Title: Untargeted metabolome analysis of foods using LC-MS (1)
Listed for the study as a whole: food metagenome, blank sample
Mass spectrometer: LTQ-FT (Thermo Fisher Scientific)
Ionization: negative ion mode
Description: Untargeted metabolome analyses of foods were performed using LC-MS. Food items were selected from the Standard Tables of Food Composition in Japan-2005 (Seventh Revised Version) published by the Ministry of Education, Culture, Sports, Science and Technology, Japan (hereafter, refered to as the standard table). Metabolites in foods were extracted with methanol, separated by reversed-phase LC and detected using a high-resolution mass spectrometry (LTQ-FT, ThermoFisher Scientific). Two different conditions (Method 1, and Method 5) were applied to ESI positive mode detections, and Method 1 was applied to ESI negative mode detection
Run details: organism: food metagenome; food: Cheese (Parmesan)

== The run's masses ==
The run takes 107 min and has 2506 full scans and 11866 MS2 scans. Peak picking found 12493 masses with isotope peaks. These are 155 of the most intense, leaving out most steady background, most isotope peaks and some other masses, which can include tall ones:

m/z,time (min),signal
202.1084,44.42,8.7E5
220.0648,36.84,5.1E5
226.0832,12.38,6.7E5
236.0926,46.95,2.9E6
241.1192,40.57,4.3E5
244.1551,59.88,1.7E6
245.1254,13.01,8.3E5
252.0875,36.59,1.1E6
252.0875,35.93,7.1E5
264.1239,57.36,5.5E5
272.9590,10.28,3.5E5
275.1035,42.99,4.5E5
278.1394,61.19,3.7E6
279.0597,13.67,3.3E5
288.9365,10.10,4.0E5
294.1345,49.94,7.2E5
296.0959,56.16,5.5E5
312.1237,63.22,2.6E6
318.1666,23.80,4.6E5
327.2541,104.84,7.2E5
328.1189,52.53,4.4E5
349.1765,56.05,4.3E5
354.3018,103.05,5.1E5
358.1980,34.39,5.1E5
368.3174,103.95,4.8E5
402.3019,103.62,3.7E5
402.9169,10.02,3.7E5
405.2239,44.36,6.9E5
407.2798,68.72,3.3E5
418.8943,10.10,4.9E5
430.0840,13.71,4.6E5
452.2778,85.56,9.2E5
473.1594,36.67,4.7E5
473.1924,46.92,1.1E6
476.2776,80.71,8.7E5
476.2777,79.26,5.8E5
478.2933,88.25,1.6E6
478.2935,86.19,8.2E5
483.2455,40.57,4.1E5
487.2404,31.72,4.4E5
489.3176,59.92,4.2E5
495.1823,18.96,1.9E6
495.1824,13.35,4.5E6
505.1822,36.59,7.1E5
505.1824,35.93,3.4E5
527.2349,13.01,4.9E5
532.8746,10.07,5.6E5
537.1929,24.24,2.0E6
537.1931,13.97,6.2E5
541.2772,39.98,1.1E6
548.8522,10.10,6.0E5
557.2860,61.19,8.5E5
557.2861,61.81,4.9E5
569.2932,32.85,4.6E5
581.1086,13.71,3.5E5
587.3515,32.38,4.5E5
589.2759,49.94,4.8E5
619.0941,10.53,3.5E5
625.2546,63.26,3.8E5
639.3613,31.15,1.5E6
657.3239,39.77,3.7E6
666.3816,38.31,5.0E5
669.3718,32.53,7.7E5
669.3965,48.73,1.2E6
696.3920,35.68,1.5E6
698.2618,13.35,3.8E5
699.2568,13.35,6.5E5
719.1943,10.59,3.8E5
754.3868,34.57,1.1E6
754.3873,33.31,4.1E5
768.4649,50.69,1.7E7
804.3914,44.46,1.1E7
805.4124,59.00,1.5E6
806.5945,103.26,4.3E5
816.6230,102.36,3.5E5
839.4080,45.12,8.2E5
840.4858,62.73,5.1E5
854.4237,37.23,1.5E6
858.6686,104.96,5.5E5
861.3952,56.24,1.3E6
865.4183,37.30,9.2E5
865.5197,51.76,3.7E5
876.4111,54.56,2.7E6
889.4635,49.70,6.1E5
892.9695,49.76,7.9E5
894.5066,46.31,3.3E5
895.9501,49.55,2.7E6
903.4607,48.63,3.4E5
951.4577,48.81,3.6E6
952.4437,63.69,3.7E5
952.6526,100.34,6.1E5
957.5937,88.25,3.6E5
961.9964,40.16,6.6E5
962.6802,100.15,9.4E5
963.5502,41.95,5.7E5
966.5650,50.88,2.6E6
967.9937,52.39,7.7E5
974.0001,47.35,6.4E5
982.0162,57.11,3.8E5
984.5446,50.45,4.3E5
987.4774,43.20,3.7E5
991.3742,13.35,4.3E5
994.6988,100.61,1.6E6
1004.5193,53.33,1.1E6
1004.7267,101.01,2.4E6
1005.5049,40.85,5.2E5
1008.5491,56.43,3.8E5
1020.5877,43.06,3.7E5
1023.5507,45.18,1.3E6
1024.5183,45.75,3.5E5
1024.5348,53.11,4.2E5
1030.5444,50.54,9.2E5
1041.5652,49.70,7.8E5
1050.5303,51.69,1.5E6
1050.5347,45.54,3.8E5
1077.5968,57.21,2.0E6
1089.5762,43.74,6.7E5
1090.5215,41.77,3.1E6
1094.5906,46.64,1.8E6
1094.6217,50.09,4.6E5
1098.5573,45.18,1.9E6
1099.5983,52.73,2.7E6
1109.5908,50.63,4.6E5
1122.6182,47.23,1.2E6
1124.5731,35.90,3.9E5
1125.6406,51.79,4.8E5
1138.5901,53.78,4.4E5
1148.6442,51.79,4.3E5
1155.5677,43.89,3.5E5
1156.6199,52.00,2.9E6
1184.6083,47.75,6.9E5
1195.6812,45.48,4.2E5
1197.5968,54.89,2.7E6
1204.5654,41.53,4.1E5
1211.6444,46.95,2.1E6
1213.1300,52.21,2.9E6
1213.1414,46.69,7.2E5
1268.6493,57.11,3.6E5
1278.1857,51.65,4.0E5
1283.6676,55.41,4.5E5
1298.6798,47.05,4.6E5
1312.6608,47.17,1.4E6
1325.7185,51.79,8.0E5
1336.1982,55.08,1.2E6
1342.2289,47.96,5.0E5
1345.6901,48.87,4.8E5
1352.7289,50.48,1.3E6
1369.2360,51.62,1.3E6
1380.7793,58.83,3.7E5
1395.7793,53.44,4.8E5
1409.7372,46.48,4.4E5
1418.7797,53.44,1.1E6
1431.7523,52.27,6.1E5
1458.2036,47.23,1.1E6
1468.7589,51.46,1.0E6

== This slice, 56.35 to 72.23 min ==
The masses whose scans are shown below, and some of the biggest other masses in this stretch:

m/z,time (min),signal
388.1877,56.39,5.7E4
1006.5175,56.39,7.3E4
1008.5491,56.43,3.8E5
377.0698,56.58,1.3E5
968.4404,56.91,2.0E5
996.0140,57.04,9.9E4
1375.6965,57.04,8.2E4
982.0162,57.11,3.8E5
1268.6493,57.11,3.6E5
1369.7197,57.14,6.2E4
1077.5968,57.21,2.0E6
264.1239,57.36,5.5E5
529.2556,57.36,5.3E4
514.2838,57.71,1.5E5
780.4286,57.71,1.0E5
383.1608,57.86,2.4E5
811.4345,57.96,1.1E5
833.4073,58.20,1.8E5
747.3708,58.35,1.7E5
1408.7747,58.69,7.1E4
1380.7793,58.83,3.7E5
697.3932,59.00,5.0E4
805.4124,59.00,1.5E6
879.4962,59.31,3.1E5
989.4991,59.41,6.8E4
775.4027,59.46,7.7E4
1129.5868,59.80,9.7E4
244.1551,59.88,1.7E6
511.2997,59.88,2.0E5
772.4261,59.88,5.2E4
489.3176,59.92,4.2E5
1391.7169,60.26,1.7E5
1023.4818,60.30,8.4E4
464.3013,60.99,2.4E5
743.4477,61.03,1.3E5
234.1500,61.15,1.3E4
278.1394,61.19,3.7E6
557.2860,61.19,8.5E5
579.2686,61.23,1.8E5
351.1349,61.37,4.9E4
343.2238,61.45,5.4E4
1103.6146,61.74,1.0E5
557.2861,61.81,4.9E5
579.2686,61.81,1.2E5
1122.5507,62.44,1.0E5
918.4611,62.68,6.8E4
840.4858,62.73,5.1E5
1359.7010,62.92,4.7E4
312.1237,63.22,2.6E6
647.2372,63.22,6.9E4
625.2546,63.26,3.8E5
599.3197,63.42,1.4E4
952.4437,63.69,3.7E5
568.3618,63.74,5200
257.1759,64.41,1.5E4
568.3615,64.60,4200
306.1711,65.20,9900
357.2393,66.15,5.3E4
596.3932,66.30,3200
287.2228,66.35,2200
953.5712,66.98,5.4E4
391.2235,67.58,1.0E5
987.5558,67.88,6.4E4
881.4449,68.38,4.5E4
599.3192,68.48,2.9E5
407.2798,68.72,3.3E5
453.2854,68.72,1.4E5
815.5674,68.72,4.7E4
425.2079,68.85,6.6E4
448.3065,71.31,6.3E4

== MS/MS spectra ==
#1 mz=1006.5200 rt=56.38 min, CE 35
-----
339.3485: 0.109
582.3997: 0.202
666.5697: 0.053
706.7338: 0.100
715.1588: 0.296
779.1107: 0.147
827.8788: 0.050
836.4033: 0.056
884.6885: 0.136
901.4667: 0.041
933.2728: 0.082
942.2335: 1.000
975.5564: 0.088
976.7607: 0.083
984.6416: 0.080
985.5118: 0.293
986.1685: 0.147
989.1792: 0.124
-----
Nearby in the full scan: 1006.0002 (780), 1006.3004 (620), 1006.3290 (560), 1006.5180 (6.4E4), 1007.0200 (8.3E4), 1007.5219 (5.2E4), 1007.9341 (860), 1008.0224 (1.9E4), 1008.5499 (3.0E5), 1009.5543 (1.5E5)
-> Likely multiply charged ion. This ion alone may not settle the call. The spectrum may be mixed.

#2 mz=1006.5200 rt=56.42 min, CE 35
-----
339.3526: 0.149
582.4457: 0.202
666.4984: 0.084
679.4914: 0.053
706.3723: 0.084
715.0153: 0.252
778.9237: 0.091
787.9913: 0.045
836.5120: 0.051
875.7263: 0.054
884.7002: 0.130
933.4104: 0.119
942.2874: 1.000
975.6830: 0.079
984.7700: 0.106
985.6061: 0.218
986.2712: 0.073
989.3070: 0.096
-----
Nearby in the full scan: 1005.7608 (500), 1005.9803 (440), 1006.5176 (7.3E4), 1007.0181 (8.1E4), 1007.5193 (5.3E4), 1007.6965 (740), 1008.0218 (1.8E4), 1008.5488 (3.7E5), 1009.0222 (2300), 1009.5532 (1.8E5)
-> Likely multiply charged ion. This ion alone may not settle the call. The spectrum may be mixed.

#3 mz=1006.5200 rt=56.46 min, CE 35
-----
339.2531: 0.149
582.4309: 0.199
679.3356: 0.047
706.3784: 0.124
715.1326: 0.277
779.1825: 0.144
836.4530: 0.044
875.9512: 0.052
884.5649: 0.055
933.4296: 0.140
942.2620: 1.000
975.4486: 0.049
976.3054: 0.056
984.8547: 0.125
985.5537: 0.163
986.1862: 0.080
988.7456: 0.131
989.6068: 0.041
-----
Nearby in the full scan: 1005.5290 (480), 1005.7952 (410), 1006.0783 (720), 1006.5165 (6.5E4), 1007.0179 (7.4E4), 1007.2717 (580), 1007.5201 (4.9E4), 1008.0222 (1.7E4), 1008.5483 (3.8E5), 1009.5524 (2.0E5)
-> Likely multiply charged ion. This ion alone may not settle the call. The spectrum may be mixed.

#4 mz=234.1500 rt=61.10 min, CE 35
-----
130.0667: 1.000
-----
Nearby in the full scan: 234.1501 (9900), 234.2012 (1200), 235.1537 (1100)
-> Best ion formula, uncertain: C14H20NO2-.
Peak assignments: 130.0667 = C9H8N- (loss of C5H12O2)

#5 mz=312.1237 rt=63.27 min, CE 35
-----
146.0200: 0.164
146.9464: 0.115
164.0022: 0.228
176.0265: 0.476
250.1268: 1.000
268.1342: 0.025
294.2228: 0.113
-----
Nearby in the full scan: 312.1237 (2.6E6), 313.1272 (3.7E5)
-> Best ion formula, uncertain: C18H18NO4-. Much of the strong signal is not assigned to this ion.

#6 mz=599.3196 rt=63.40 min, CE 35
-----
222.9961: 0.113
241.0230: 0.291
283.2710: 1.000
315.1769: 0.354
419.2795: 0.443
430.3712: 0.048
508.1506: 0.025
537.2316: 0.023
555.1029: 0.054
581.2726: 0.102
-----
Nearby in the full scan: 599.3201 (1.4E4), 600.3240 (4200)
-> Best ion formula, uncertain: C27H52O12P-.
Peak assignments: 419.2795 = C25H39O5-; 315.1769 = C23H23O-

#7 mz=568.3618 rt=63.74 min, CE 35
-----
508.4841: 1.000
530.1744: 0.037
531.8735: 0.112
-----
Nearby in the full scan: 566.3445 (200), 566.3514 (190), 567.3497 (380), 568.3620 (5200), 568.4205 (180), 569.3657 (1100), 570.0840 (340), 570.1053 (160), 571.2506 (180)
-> Best ion formula, uncertain: C27H55NO9P-. Much of the strong signal is not assigned to this ion.

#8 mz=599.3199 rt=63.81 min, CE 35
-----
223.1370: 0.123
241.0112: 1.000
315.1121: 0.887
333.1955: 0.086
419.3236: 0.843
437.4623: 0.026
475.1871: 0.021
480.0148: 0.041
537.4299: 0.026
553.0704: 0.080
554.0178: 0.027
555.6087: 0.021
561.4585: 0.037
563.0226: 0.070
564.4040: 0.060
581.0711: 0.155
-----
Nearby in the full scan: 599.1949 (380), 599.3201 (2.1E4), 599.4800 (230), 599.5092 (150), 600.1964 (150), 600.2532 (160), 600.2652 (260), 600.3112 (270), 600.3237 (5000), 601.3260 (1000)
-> A weak lead: LPI 18:0, C27H53O12P, [M-H]-.

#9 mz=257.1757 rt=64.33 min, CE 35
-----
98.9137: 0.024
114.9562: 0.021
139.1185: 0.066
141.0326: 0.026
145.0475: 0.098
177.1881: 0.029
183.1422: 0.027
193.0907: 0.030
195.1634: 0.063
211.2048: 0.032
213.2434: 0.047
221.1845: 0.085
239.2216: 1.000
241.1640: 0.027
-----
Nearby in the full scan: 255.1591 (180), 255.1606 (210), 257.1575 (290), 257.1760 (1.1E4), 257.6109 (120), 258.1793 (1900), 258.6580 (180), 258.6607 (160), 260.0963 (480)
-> Best ion formula, uncertain: C14H25O4-. A better scan would help confirm this. Much of the strong signal is not assigned to this ion.

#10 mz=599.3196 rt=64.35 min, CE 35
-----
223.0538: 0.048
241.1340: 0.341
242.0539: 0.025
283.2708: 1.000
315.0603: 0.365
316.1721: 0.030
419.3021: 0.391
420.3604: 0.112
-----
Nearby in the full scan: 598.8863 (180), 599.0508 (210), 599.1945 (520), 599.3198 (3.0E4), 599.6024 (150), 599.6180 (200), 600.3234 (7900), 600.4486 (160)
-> Best ion formula, uncertain: C27H52O12P-. Much of the strong signal is not assigned to this ion.

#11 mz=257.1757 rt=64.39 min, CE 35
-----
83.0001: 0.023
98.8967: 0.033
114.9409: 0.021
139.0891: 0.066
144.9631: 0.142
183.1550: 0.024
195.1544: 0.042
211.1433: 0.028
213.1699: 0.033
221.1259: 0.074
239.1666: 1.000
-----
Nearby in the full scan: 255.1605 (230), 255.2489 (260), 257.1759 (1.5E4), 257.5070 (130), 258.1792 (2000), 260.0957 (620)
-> Best ion formula, uncertain: C14H25O4-.
Possible structures for C14H26O4 [M-H]- (probability): Tetradecanedioic acid, O=C(O)CCCCCCCCCCCCC(=O)O: 11%; other: 89%
Peak assignments: 239.1666 = C14H23O3- (loss of H2O)

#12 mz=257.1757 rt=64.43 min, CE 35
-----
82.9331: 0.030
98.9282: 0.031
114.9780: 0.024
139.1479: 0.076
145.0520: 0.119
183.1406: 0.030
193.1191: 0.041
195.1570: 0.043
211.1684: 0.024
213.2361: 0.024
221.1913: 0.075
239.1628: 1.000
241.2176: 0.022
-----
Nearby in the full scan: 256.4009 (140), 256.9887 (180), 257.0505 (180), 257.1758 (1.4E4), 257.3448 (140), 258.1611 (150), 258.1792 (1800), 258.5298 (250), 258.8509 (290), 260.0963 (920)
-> Best ion formula, uncertain: C14H25O4-.

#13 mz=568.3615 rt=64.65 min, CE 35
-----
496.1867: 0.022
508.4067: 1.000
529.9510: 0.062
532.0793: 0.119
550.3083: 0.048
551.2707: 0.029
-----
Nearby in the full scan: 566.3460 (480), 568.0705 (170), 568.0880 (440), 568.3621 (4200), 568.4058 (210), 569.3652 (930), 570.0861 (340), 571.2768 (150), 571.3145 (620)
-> Best ion formula, uncertain: C27H55NO9P-. Much of the strong signal is not assigned to this ion.

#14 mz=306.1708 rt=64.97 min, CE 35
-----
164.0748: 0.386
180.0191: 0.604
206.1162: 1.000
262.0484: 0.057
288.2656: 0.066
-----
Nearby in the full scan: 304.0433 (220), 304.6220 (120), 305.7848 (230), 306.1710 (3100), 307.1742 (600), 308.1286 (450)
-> Best ion formula, uncertain: C17H24NO4-. Much of the strong signal is not assigned to this ion.

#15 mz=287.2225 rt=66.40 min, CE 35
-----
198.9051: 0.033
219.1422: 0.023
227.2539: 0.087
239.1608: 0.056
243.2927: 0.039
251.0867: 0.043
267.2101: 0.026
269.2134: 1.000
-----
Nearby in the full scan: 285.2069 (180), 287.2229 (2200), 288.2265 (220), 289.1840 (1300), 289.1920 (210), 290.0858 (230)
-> Best ion formula, uncertain: C16H31O4-.
Peak assignments: 269.2134 = C16H29O3- (loss of H2O)

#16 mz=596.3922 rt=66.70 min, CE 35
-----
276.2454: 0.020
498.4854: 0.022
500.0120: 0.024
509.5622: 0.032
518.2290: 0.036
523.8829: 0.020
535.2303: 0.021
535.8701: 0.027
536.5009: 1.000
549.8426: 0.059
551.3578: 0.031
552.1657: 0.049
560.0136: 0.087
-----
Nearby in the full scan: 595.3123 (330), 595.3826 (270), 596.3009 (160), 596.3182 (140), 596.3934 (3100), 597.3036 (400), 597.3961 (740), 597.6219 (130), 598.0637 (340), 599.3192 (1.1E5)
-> Best ion formula, uncertain: C29H59NO9P-. Much of the strong signal is not assigned to this ion.

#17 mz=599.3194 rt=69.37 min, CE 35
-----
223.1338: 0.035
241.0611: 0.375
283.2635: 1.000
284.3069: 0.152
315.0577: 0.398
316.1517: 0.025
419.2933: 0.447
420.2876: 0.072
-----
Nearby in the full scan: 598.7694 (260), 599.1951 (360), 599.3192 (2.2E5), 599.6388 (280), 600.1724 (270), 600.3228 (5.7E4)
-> A weak lead: LPI 18:0, C27H53O12P, [M-H]-.
Peak assignments: 419.2933 = C22H44O5P- (loss of C5H8O7); 283.2635 = C18H35O2-; 241.0611 = C11H14O4P-

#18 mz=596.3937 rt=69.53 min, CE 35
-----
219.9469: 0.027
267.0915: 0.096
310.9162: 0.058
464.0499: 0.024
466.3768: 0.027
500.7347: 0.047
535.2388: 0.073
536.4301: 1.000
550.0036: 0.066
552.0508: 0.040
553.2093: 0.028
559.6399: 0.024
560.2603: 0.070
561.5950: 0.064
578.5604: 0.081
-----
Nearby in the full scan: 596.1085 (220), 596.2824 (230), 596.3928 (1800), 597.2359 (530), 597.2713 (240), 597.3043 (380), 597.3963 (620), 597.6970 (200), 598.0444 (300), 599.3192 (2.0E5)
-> Best ion formula, uncertain: C29H59NO9P-. Much of the strong signal is not assigned to this ion.

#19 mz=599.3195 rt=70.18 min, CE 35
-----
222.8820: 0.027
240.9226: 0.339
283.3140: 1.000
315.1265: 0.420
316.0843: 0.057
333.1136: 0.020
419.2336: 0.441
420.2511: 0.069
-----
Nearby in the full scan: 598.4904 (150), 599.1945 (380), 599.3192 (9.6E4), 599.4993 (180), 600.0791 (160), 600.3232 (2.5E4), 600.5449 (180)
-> Best ion formula, uncertain: C27H52O12P-. A better scan would help confirm this. Much of the strong signal is not assigned to this ion.

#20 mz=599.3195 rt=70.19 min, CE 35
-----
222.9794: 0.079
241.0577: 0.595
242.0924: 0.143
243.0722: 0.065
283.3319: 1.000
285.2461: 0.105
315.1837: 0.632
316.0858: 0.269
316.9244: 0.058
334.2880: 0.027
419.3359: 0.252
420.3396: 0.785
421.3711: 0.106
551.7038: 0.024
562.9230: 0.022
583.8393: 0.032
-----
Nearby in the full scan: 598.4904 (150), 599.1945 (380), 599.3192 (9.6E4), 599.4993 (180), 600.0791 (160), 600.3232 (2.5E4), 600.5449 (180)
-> Best ion formula, uncertain: C27H52O12P-. A better scan would help confirm this.
Peak assignments: 419.3359 = C23H47O6- (loss of C4H5O6P); 315.1837 = C16H27O6-; 285.2461 = C17H33O3-; 243.0722 = C7H15O9-; 241.0577 = C7H13O9-

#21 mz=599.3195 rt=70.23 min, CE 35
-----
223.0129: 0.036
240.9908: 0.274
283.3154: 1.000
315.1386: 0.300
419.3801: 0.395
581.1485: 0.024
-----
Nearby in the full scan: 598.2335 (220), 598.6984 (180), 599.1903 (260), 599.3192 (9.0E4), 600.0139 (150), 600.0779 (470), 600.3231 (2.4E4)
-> Best ion formula, uncertain: C27H52O12P-. A better scan would help confirm this. Much of the strong signal is not assigned to this ion.

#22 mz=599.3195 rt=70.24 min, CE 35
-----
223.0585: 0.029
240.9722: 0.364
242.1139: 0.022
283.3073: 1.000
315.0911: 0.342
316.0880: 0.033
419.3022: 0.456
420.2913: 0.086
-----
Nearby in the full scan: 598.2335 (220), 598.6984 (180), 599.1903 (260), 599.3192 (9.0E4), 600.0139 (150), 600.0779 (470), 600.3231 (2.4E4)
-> Best ion formula, uncertain: C27H52O12P-. A better scan would help confirm this. Much of the strong signal is not assigned to this ion.

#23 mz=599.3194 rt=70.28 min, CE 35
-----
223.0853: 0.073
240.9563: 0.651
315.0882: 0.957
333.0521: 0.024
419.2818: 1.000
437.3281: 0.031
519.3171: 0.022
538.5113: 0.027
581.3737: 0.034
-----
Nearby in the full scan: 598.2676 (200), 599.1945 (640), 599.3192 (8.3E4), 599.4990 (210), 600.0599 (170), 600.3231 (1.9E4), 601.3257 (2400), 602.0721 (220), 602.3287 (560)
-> A weak lead: LPI 18:0, C27H53O12P, [M-H]-. A better scan would help confirm this.
Peak assignments: 419.2818 = C25H39O5-; 315.0882 = C17H15O6-

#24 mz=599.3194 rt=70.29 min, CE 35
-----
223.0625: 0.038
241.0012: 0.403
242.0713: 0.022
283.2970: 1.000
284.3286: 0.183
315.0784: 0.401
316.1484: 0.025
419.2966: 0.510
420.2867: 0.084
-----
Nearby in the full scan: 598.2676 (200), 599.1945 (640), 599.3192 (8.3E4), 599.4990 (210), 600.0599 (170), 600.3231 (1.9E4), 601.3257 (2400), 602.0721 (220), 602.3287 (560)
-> Best ion formula, uncertain: C27H52O12P-. A better scan would help confirm this.
Peak assignments: 419.2966 = C22H44O5P- (loss of C5H8O7); 315.0784 = C17H16O4P-; 241.0012 = C9H5O8-

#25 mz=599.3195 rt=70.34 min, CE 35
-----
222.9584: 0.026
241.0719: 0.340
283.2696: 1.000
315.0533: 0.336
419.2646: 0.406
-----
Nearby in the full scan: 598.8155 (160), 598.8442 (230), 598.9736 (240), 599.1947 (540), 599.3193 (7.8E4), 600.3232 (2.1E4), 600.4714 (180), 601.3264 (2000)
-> Best ion formula, uncertain: C27H52O12P-.

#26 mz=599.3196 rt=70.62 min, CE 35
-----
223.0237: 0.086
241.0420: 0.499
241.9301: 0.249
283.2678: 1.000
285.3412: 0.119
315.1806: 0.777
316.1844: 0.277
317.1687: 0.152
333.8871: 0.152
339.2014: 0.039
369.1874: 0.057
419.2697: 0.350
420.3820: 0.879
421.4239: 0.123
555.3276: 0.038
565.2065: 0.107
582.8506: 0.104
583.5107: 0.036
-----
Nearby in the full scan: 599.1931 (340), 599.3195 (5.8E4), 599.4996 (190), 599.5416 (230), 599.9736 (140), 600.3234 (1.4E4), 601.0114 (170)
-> Best ion formula, uncertain: C27H52O12P-.

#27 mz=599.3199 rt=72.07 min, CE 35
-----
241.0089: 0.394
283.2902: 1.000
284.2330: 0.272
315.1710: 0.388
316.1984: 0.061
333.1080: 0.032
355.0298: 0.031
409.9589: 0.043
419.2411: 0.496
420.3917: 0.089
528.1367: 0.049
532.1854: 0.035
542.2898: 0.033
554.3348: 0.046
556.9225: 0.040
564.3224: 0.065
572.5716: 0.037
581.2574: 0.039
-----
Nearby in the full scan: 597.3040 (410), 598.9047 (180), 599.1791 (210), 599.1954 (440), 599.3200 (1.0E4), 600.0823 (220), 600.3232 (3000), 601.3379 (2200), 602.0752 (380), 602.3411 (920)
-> Best ion formula, uncertain: C27H52O12P-. Much of the strong signal is not assigned to this ion.

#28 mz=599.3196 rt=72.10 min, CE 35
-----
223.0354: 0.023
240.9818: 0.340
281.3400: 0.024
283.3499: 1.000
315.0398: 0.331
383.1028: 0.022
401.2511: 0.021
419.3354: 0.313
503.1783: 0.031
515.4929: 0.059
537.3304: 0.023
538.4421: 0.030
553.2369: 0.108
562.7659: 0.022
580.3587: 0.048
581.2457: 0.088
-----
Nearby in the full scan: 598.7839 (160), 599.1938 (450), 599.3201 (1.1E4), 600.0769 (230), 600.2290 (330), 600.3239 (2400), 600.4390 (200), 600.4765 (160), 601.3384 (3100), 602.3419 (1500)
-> Best ion formula, uncertain: C27H52O12P-. A better scan would help confirm this. Much of the strong signal is not assigned to this ion.

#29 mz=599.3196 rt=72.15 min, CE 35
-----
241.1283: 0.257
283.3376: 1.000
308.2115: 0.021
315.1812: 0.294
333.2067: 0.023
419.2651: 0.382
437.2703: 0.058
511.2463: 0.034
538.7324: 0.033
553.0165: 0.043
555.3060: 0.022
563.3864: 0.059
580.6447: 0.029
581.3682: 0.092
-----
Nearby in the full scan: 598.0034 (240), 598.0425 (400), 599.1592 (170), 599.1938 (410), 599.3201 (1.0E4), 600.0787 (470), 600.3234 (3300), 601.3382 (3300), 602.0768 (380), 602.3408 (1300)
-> A weak lead: LPI 18:0, C27H53O12P, [M-H]-. A better scan would help confirm this.
Peak assignments: 437.2703 = C21H42O7P- (loss of C6H10O5); 419.2651 = C21H39O8- (loss of C6H13O4P); 315.1812 = C16H27O6-; 283.3376 = C20H43-; 241.1283 = C9H21O7-

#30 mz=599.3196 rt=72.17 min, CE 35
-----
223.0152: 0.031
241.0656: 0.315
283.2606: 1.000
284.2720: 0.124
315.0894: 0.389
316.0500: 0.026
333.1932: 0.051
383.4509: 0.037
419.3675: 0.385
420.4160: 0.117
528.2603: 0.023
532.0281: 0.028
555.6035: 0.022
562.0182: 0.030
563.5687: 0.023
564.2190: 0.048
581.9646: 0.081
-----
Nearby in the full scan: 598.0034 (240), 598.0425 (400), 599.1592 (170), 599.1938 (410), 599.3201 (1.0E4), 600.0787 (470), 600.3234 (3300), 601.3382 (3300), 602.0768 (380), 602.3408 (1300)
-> Best ion formula, uncertain: C27H52O12P-.
Peak assignments: 333.1932 = C16H29O7-; 315.0894 = C17H15O6-

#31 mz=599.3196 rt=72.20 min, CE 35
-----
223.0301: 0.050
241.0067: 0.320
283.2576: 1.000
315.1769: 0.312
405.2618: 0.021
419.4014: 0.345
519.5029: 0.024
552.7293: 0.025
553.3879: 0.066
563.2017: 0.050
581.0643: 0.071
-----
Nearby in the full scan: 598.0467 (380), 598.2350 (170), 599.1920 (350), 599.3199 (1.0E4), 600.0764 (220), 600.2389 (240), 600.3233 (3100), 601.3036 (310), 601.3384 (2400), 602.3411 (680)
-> Likely the lipid LPI 18:0 (C27H53O12P, [M-H]-).
Peak assignments: 315.1769 = C23H23O-

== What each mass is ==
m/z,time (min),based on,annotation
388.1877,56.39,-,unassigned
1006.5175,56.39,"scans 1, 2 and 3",probably a multiply charged ion
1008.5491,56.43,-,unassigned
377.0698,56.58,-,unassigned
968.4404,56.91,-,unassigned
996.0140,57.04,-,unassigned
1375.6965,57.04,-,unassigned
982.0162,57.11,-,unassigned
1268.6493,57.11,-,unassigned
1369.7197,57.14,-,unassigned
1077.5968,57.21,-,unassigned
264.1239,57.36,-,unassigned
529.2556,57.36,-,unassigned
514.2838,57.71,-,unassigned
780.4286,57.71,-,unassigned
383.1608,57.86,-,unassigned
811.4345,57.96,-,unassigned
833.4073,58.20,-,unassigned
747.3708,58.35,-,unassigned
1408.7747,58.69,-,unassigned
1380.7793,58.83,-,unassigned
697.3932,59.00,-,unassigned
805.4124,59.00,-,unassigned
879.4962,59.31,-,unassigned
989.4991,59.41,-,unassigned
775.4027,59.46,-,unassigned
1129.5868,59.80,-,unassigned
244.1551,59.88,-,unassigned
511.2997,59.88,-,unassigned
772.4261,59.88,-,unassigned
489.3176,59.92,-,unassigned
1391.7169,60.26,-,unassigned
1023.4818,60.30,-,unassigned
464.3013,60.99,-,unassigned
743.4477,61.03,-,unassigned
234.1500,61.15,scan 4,tentatively C14H20NO2-
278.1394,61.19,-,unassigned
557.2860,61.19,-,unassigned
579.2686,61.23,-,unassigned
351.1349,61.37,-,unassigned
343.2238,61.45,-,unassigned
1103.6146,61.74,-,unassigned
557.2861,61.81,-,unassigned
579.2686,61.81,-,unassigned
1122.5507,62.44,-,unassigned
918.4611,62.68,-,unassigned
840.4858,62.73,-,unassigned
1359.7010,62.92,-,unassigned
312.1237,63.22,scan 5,"tentatively C18H18NO4- (the spectrum may be mixed), which with 625.2546 and 647.2372 fits [M-H]- of C18H19NO4"
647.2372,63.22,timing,probably [2M+Na-2H]- of the molecule that gives 312.1237 (tentatively C18H19NO4)
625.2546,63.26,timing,probably [2M-H]- of the molecule that gives 312.1237 (tentatively C18H19NO4)
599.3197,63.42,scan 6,tentatively C27H52O12P-
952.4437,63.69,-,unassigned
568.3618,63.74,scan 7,tentatively C27H55NO9P- (the spectrum may be mixed)
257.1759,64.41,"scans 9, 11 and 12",tentatively C14H25O4- (the spectrum may be mixed)
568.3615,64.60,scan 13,tentatively C27H55NO9P- (the spectrum may be mixed)
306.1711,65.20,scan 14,tentatively C17H24NO4- (the spectrum may be mixed)
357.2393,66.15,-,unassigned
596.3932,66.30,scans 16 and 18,tentatively C29H59NO9P- (the spectrum may be mixed)
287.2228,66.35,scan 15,tentatively C16H31O4-
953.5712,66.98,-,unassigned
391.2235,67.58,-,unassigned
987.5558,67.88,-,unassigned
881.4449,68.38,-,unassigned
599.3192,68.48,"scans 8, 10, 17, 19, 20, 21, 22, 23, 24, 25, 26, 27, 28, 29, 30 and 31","likely LPI 18:0, C27H53O12P [M-H]-"
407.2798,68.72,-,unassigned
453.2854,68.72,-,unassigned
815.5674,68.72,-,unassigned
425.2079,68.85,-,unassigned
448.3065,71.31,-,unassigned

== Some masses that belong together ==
- At 63.22 min, 3 masses probably come from one molecule, C18H19NO4: 312.1237 [M-H]-, 625.2546 [2M-H]- and 647.2372 [2M+Na-2H]-.